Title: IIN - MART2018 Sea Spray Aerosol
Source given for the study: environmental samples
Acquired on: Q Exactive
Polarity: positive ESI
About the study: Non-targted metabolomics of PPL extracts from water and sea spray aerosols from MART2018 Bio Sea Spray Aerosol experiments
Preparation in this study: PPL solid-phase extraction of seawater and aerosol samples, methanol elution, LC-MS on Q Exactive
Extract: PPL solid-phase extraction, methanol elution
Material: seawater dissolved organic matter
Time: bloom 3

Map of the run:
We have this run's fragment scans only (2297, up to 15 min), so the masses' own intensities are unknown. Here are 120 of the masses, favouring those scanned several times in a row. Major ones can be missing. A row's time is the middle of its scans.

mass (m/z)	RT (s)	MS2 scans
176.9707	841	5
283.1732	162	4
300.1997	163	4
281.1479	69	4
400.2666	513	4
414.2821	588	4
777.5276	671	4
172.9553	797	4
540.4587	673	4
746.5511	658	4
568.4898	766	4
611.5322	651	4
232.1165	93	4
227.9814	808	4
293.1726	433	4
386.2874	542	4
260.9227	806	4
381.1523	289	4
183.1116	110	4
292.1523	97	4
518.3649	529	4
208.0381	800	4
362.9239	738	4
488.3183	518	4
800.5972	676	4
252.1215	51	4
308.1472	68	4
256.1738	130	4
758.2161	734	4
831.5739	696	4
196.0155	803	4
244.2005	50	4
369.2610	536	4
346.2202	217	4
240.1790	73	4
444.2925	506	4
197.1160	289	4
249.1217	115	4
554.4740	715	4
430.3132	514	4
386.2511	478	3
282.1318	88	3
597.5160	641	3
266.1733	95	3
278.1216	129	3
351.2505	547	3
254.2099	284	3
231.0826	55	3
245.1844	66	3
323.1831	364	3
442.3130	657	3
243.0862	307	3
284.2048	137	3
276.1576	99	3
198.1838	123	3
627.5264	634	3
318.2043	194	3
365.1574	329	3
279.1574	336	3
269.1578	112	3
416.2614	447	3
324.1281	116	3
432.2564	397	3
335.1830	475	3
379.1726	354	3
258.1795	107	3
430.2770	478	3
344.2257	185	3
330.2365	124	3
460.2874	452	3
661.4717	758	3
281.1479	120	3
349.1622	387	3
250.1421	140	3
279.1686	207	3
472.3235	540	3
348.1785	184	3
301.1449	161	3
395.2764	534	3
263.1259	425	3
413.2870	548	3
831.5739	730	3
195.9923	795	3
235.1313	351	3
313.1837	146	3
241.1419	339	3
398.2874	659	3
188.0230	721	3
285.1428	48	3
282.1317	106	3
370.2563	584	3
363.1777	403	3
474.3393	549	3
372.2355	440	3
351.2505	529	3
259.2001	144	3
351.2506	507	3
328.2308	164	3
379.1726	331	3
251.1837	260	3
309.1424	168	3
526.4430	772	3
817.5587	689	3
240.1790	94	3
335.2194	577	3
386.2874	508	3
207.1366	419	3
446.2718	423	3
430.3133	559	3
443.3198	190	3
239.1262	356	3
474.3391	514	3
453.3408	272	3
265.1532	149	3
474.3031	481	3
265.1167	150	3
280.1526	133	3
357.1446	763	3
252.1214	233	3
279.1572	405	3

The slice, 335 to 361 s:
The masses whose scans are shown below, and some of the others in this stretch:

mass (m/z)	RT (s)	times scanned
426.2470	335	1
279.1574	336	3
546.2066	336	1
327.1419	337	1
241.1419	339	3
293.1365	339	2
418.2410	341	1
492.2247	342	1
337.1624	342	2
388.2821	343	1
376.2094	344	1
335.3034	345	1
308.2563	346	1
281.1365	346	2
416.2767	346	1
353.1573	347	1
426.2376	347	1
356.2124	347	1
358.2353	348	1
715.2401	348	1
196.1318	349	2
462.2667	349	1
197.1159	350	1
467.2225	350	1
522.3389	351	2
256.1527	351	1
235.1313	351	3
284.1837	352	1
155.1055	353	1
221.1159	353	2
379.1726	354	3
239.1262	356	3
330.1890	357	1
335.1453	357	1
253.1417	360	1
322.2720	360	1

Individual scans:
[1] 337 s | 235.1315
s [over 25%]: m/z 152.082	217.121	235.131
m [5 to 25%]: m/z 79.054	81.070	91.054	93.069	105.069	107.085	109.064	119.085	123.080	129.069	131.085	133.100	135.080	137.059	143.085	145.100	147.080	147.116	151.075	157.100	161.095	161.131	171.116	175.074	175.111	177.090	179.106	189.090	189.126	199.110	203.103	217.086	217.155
Likely formula C14H18O3 ([M+H]+, ion C14H19O3+). (p = 0.81).
Peak assignments: 79.054: C6H7+ loss of C8H12O3; 81.070: C6H9+ loss of C8H10O3; 91.054: C7H7+ loss of C7H12O3; 93.069: C7H9+ loss of C7H10O3; 105.069: C8H9+ loss of C6H10O3; 107.085: C8H11+ loss of C6H8O3; 109.064: C7H9O+ loss of C7H10O2; 119.085: C9H11+ loss of C5H8O3; 123.080: C8H11O+ loss of C6H8O2; 129.069: C10H9+ loss of C4H10O3; 131.085: C10H11+ loss of C4H8O3; 133.100: C10H13+ loss of C4H6O3; 135.080: C9H11O+ loss of C5H8O2; 137.059: C8H9O2+ loss of C6H10O; 143.085: C11H11+ loss of C3H8O3; 145.100: C11H13+ loss of C3H6O3; 147.080: C10H11O+ loss of C4H8O2; 147.116: C11H15+ loss of C3H4O3; 151.075: C9H11O2+ loss of C5H8O; 152.082: C9H12O2+•; 157.100: C12H13+ loss of C2H6O3; 161.095: C11H13O+ loss of C3H6O2; 161.131: C12H17+ loss of C2H2O3; 171.116: C13H15+ loss of CH2O2 + H2O; 175.074: C11H11O2+ loss of C3H8O; 175.111: C12H15O+ loss of C2H4O2; 177.090: C11H13O2+ loss of C3H6O; 179.106: C11H15O2+ loss of C3H4O; 189.090: C12H13O2+ loss of C2H6O; 189.126: C13H17O+ loss of CH2O2; 199.110: C14H15O+ loss of 2 H2O; 217.121: C14H17O2+ loss of H2O; 235.131: C14H19O3+ (precursor)

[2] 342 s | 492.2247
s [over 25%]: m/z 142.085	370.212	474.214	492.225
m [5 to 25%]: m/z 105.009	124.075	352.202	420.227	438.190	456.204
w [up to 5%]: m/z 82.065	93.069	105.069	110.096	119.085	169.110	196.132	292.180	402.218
Precursor loses H2O to 474.214, 2 H2O to 456.204. Small ions: 142.085 C7H12NO2+, 124.075 C7H10NO+.

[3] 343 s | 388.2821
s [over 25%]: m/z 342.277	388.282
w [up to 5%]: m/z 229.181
Ion formula C24H38NO3+; adduct and structure open. (p = 1.00).
Peak assignments: 342.277: C23H36NO+ loss of CH2O2; 388.282: C24H38NO3+ (precursor)

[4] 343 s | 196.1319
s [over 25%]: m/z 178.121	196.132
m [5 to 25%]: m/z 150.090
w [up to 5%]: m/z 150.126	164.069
Ion formula C11H18NO2+; adduct and structure open. (p = 1.00).
Peak assignments: 150.090: C9H12NO+ loss of C2H6O; 178.121: C11H16NO+ loss of H2O; 196.132: C11H18NO2+ (precursor)

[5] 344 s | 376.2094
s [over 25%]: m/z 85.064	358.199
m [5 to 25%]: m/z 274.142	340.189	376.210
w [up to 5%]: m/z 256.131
Ion formula C21H30NO5+; adduct and structure open. (p = 0.99).
Peak assignments: 85.064: C5H9O+; 256.131: C16H18NO2+ loss of C5H12O3; 274.142: C16H20NO3+ loss of C5H10O2; 340.189: C21H26NO3+ loss of 2 H2O; 358.199: C21H28NO4+ loss of H2O; 376.210: C21H30NO5+ (precursor)

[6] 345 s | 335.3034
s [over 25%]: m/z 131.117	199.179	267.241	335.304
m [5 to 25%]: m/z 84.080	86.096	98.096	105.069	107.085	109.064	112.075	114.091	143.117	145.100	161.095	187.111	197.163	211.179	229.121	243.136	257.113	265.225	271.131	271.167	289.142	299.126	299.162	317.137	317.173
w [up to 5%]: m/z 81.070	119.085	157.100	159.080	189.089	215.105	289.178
Likely formula C21H38N2O ([M+H]+, ion C21H39N2O+). (p = 0.81).
Structure candidates for C21H38N2O [M+H]+, most likely first: 15% CC(=O)NCCCCN(CC=C(C)C)CC=C(C)CCC=C(C)C (in silico); 85% something else
Peak assignments: 81.070: C6H9+; 84.080: C5H10N+; 86.096: C5H12N+; 98.096: C6H12N+; 105.069: C8H9+; 107.085: C8H11+; 109.064: C7H9O+; 112.075: C6H10NO+; 114.091: C6H12NO+; 119.085: C9H11+; 131.117: C6H15N2O+; 143.117: C7H15N2O+ loss of C14H24; 145.100: C11H13+; 157.100: C12H13+; 159.080: C11H11O+; 161.095: C11H13O+; 197.163: C11H21N2O+ loss of C10H18; 199.179: C11H23N2O+ loss of C10H16; 211.179: C12H23N2O+ loss of C9H16; 265.225: C16H29N2O+ loss of C5H10; 267.241: C16H31N2O+ loss of C5H8; 335.304: C21H39N2O+ (precursor)

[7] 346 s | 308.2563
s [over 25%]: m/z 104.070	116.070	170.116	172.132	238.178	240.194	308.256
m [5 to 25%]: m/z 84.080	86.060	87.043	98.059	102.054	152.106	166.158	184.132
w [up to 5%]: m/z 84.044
Ion formula C19H34NO2+; adduct and structure open. (p = 1.00).
Peak assignments: 84.080: C5H10N+; 86.060: C4H8NO+; 87.043: C4H7O2+; 98.059: C5H8NO+; 102.054: C4H8NO2+; 104.070: C4H10NO2+; 116.070: C5H10NO2+ loss of C14H24; 152.106: C9H14NO+ loss of C10H20O; 166.158: C11H20N+ loss of C8H14O2; 170.116: C9H16NO2+ loss of C10H18; 172.132: C9H18NO2+ loss of C10H16; 184.132: C10H18NO2+ loss of C9H16; 238.178: C14H24NO2+ loss of C5H10; 240.194: C14H26NO2+ loss of C5H8; 308.256: C19H34NO2+ (precursor)

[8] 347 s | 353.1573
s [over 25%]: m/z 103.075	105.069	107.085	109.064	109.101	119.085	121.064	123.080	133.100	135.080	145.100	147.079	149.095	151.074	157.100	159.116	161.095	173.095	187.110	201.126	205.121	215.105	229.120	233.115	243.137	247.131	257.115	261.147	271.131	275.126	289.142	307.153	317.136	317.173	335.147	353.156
Likely formula C18H24O7 ([M+H]+, ion C18H25O7+). (p = 0.95).
Peak assignments: 103.075: C5H11O2+; 105.069: C8H9+; 107.085: C8H11+; 109.064: C7H9O+; 109.101: C8H13+; 119.085: C9H11+; 121.064: C8H9O+; 123.080: C8H11O+; 133.100: C10H13+; 135.080: C9H11O+; 145.100: C11H13+; 147.079: C10H11O+; 149.095: C10H13O+; 151.074: C9H11O2+; 157.100: C12H13+ loss of C6H12O7; 159.116: C12H15+ loss of C6H10O7; 161.095: C11H13O+ loss of C7H12O6; 173.095: C12H13O+ loss of C6H12O6; 187.110: C13H15O+ loss of C5H10O6; 201.126: C14H17O+ loss of C4H8O6; 205.121: C13H17O2+ loss of C5H8O5; 215.105: C14H15O2+ loss of C4H10O5; 229.120: C15H17O2+ loss of C3H8O5; 233.115: C14H17O3+ loss of C4H8O4; 243.137: C16H19O2+ loss of C2H6O5; 247.131: C15H19O3+ loss of C3H6O4; 257.115: C16H17O3+; 261.147: C16H21O3+ loss of C2H4O4; 271.131: C17H19O3+; 275.126: C16H19O4+ loss of C2H6O3; 289.142: C17H21O4+ loss of CH2O2 + H2O; 307.153: C17H23O5+ loss of CH2O2; 317.136: C18H21O5+ loss of 2 H2O; 335.147: C18H23O6+ loss of H2O; 353.156: C18H25O7+ (precursor)

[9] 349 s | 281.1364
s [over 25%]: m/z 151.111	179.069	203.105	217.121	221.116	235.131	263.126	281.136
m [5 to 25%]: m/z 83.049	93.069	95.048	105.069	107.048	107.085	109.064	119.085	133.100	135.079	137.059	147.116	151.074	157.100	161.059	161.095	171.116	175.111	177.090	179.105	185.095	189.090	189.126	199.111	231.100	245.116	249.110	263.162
Likely formula C15H20O5 ([M+H]+, ion C15H21O5+). (p = 0.85).
Structure candidates for C15H20O5 [M+H]+, most likely first: 4% C=C1C(=O)OC2C1CCC(C)C1(CCC(=O)O1)C2(C)O; 4% 10alpha-hydroxyeremophil-7(11)-en-2,3:12,8-diolide, CC1=C2CC3(C)C(C)COC(=O)CC3(O)CC2OC1=O; 3% CC12CCC(C(=CC(CC(=O)O)C(=O)O)C1=O)C2(C)C; 89% something else
Peak assignments: 83.049: C5H7O+ loss of C10H14O4; 93.069: C7H9+ loss of C8H12O5; 95.048: C6H7O+ loss of C9H14O4; 105.069: C8H9+ loss of C7H12O5; 107.048: C7H7O+ loss of C8H14O4; 107.085: C8H11+ loss of C7H10O5; 109.064: C7H9O+ loss of C8H12O4; 119.085: C9H11+ loss of C6H10O5; 133.100: C10H13+ loss of C5H8O5; 135.079: C9H11O+ loss of C6H10O4; 137.059: C8H9O2+ loss of C7H12O3; 147.116: C11H15+ loss of C4H6O5; 151.074: C9H11O2+ loss of C6H10O3; 151.111: C10H15O+ loss of C5H6O4; 157.100: C12H13+ loss of C3H8O5; 161.059: C10H9O2+ loss of C5H12O3; 161.095: C11H13O+ loss of C4H8O4; 171.116: C13H15+ loss of C2H6O5; 175.111: C12H15O+ loss of C3H6O4; 177.090: C11H13O2+ loss of C4H8O3; 179.069: C10H11O3+ loss of C5H10O2; 179.105: C11H15O2+ loss of C4H6O3; 185.095: C13H13O+; 189.090: C12H13O2+ loss of C3H8O3; 189.126: C13H17O+ loss of C2H4O4; 199.111: C14H15O+; 203.105: C13H15O2+ loss of C2H6O3; 217.121: C14H17O2+ loss of CH2O2 + H2O; 221.116: C13H17O3+ loss of C2H4O2; 231.100: C14H15O3+; 235.131: C14H19O3+ loss of CH2O2; 245.116: C15H17O3+ loss of 2 H2O; 249.110: C14H17O4+ loss of CH4O; 263.126: C15H19O4+ loss of H2O; 281.136: C15H21O5+ (precursor)

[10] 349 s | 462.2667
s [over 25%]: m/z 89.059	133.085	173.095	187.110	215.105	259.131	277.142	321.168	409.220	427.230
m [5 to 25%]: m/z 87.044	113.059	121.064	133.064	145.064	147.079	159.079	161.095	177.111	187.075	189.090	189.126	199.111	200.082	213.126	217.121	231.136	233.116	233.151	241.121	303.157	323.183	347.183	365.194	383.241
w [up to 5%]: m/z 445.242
Tentative composition C22H40NO9+. (p = 0.56).
Peak assignments: 87.044: C4H7O2+; 89.059: C4H9O2+; 113.059: C6H9O2+; 121.064: C8H9O+; 133.064: C9H9O+; 133.085: C6H13O3+; 145.064: C10H9O+; 147.079: C10H11O+; 159.079: C11H11O+; 161.095: C11H13O+; 173.095: C12H13O+; 177.111: C8H17O4+; 187.110: C13H15O+; 189.090: C12H13O2+; 189.126: C13H17O+; 199.111: C14H15O+; 200.082: C13H12O2+•; 213.126: C15H17O+; 215.105: C14H15O2+; 217.121: C14H17O2+; 231.136: C15H19O2+; 233.116: C14H17O3+; 233.151: C15H21O2+; 241.121: C16H17O2+; 347.183: C20H27O5+; 365.194: C20H29O6+; 383.241: C21H35O6+ loss of CH5NO3; 409.220: C22H33O7+ loss of 2 H2O + NH3; 427.230: C22H35O8+ loss of H2O + NH3

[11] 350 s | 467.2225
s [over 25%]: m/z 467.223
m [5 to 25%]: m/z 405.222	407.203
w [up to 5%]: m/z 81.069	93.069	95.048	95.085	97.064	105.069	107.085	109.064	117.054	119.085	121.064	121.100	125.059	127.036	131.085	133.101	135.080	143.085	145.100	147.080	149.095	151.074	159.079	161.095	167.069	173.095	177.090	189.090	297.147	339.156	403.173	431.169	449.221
Precursor loses C2H4O2 to 407.203. Small ions: 167.069 C9H11O3+, 149.095 C10H13O+, 145.100 C11H13+, 143.085 C11H11+, 135.080 C9H11O+, 133.101 C10H13+, 131.085 C10H11+, 125.059 C7H9O2+, 121.100 C9H13+, 121.064 C8H9O+, 119.085 C9H11+, 117.054 C5H9O3+, 109.064 C7H9O+, 107.085 C8H11+, 105.069 C8H9+, 97.064 C6H9O+, 95.085 C7H11+, 95.048 C6H7O+, 93.069 C7H9+, 81.069 C6H9+.

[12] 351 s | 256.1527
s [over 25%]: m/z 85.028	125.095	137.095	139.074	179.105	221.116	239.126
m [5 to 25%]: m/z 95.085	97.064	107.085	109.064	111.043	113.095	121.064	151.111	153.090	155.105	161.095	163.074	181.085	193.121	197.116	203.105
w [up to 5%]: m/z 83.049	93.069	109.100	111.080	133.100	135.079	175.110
Likely formula C13H18O4 ([M+NH4]+, ion C13H22NO4+). (p = 0.99).
Peak assignments: 85.028: C4H5O2+ loss of C9H17NO2; 93.069: C7H9+ loss of C6H13NO4; 95.085: C7H11+ loss of C6H11NO4; 97.064: C6H9O+ loss of C7H13NO3; 107.085: C8H11+ loss of C5H11NO4; 109.064: C7H9O+ loss of C6H13NO3; 111.043: C6H7O2+ loss of C7H15NO2; 113.095: C7H13O+ loss of C6H9NO3; 121.064: C8H9O+ loss of C5H13NO3; 125.095: C8H13O+ loss of C5H9NO3; 135.079: C9H11O+ loss of C4H11NO3; 137.095: C9H13O+ loss of C4H9NO3; 139.074: C8H11O2+ loss of C5H11NO2; 151.111: C10H15O+ loss of C3H7NO3; 153.090: C9H13O2+ loss of C4H9NO2; 155.105: C9H15O2+ loss of C4H7NO2; 161.095: C11H13O+; 163.074: C10H11O2+; 179.105: C11H15O2+ loss of C2H7NO2; 181.085: C10H13O3+ loss of C3H9NO; 193.121: C12H17O2+ loss of CH5NO2; 197.116: C11H17O3+ loss of C2H5NO; 203.105: C13H15O2+ loss of 2 H2O + NH3; 221.116: C13H17O3+ loss of H2O + NH3; 239.126: C13H19O4+ loss of NH3

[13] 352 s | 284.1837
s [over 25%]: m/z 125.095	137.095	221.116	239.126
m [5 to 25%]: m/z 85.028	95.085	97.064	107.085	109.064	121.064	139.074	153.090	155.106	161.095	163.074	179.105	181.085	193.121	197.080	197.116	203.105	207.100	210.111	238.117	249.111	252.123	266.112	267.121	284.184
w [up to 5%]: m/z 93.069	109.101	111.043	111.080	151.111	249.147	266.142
Precursor loses C2H7N to 239.126. Ranked ion formulas (unconfirmed): C15H26NO4+ 0.88. If C15H26NO4+: assigned ions: 249.147 C15H21O3+, 239.126 C13H19O4+, 221.116 C13H17O3+, 210.111 C11H16NO3+, 207.100 C12H15O3+, 203.105 C13H15O2+, 197.116 C11H17O3+, 197.080 C10H13O4+, 193.121 C12H17O2+, 181.085 C10H13O3+, 179.105 C11H15O2+, 155.106 C9H15O2+, 153.090 C9H13O2+, 151.111 C10H15O+, 139.074 C8H11O2+, 137.095 C9H13O+, 125.095 C8H13O+, 121.064 C8H9O+, 111.080 C7H11O+, 111.043 C6H7O2+, 109.101 C8H13+, 109.064 C7H9O+, 107.085 C8H11+, 97.064 C6H9O+, 95.085 C7H11+, 93.069 C7H9+, 85.028 C4H5O2+.

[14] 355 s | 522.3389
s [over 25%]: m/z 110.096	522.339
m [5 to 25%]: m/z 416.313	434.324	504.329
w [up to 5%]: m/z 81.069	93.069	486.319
Ion formula C29H48NO7+; adduct and structure open. (p = 0.99).
Peak assignments: 93.069: C7H9+; 110.096: C7H12N+; 416.313: C26H42NO3+ loss of C3H6O4; 434.324: C26H44NO4+ loss of C3H4O3; 486.319: C29H44NO5+ loss of 2 H2O; 504.329: C29H46NO6+ loss of H2O; 522.339: C29H48NO7+ (precursor)

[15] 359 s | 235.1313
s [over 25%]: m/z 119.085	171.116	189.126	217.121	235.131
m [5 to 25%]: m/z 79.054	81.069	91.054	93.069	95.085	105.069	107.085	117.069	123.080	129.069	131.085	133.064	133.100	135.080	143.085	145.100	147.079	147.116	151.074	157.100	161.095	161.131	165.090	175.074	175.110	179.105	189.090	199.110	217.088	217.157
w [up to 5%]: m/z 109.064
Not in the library, but it fragments like Damsin (C=C1C(=O)OC2C1CCC(C)C1CCC(=O)C12C) offset by -14.0157 = -CH2. Formula C14H18O3, [M+H]+. Suggests one CH2 fewer (demethylated form or lower homolog). The link is tentative.
Peak assignments: 79.054: C6H7+ loss of C8H12O3; 81.069: C6H9+ loss of C8H10O3; 91.054: C7H7+ loss of C7H12O3; 93.069: C7H9+ loss of C7H10O3; 95.085: C7H11+ loss of C7H8O3; 105.069: C8H9+ loss of C6H10O3; 107.085: C8H11+ loss of C6H8O3; 109.064: C7H9O+ loss of C7H10O2; 117.069: C9H9+ loss of C5H10O3; 119.085: C9H11+ loss of C5H8O3; 123.080: C8H11O+ loss of C6H8O2; 129.069: C10H9+ loss of C4H10O3; 131.085: C10H11+ loss of C4H8O3; 133.064: C9H9O+ loss of C5H10O2; 133.100: C10H13+ loss of C4H6O3; 135.080: C9H11O+ loss of C5H8O2; 143.085: C11H11+ loss of C3H8O3; 145.100: C11H13+ loss of C3H6O3; 147.079: C10H11O+ loss of C4H8O2; 147.116: C11H15+ loss of C3H4O3; 157.100: C12H13+ loss of C2H6O3; 161.095: C11H13O+ loss of C3H6O2; 161.131: C12H17+ loss of C2H2O3; 171.116: C13H15+ loss of CH2O2 + H2O; 175.074: C11H11O2+ loss of C3H8O; 175.110: C12H15O+ loss of C2H4O2; 189.090: C12H13O2+ loss of C2H6O; 189.126: C13H17O+ loss of CH2O2; 199.110: C14H15O+ loss of 2 H2O; 217.121: C14H17O2+ loss of H2O; 235.131: C14H19O3+ (precursor)

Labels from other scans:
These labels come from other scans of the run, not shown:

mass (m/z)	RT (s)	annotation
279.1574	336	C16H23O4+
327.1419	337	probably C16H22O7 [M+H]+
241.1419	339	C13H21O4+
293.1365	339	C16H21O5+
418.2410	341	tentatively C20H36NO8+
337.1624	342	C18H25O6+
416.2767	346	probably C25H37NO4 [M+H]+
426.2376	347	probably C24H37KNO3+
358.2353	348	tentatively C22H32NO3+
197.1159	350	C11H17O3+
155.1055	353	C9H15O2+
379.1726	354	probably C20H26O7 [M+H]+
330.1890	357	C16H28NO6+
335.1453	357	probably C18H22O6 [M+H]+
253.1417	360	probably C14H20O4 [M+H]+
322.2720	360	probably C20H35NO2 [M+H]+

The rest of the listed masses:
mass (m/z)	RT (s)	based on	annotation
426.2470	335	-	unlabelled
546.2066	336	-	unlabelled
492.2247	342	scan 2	unlabelled
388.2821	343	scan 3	C24H38NO3+
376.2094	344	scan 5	C21H30NO5+
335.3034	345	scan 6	probably C21H38N2O [M+H]+
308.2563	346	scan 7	C19H34NO2+
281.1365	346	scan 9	probably C15H20O5 [M+H]+
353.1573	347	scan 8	probably C18H24O7 [M+H]+
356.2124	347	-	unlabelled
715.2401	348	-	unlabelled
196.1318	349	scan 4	C11H18NO2+
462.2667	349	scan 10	tentatively C22H40NO9+
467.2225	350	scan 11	unlabelled
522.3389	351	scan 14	C29H48NO7+
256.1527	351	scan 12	probably C13H18O4 [M+NH4]+
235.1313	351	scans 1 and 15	probably C14H18O3 [M+H]+
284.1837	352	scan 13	unlabelled
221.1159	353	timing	probably [M+H-H2O]+ of the molecule that gives 256.1527 (C13H18O4)
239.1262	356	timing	probably [M+H]+ of the molecule that gives 256.1527 (C13H18O4)

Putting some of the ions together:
- At 351 s, 3 masses probably come from one molecule, C13H18O4: 256.1527 [M+NH4]+, 239.1262 [M+H]+ and 221.1159 [M+H-H2O]+.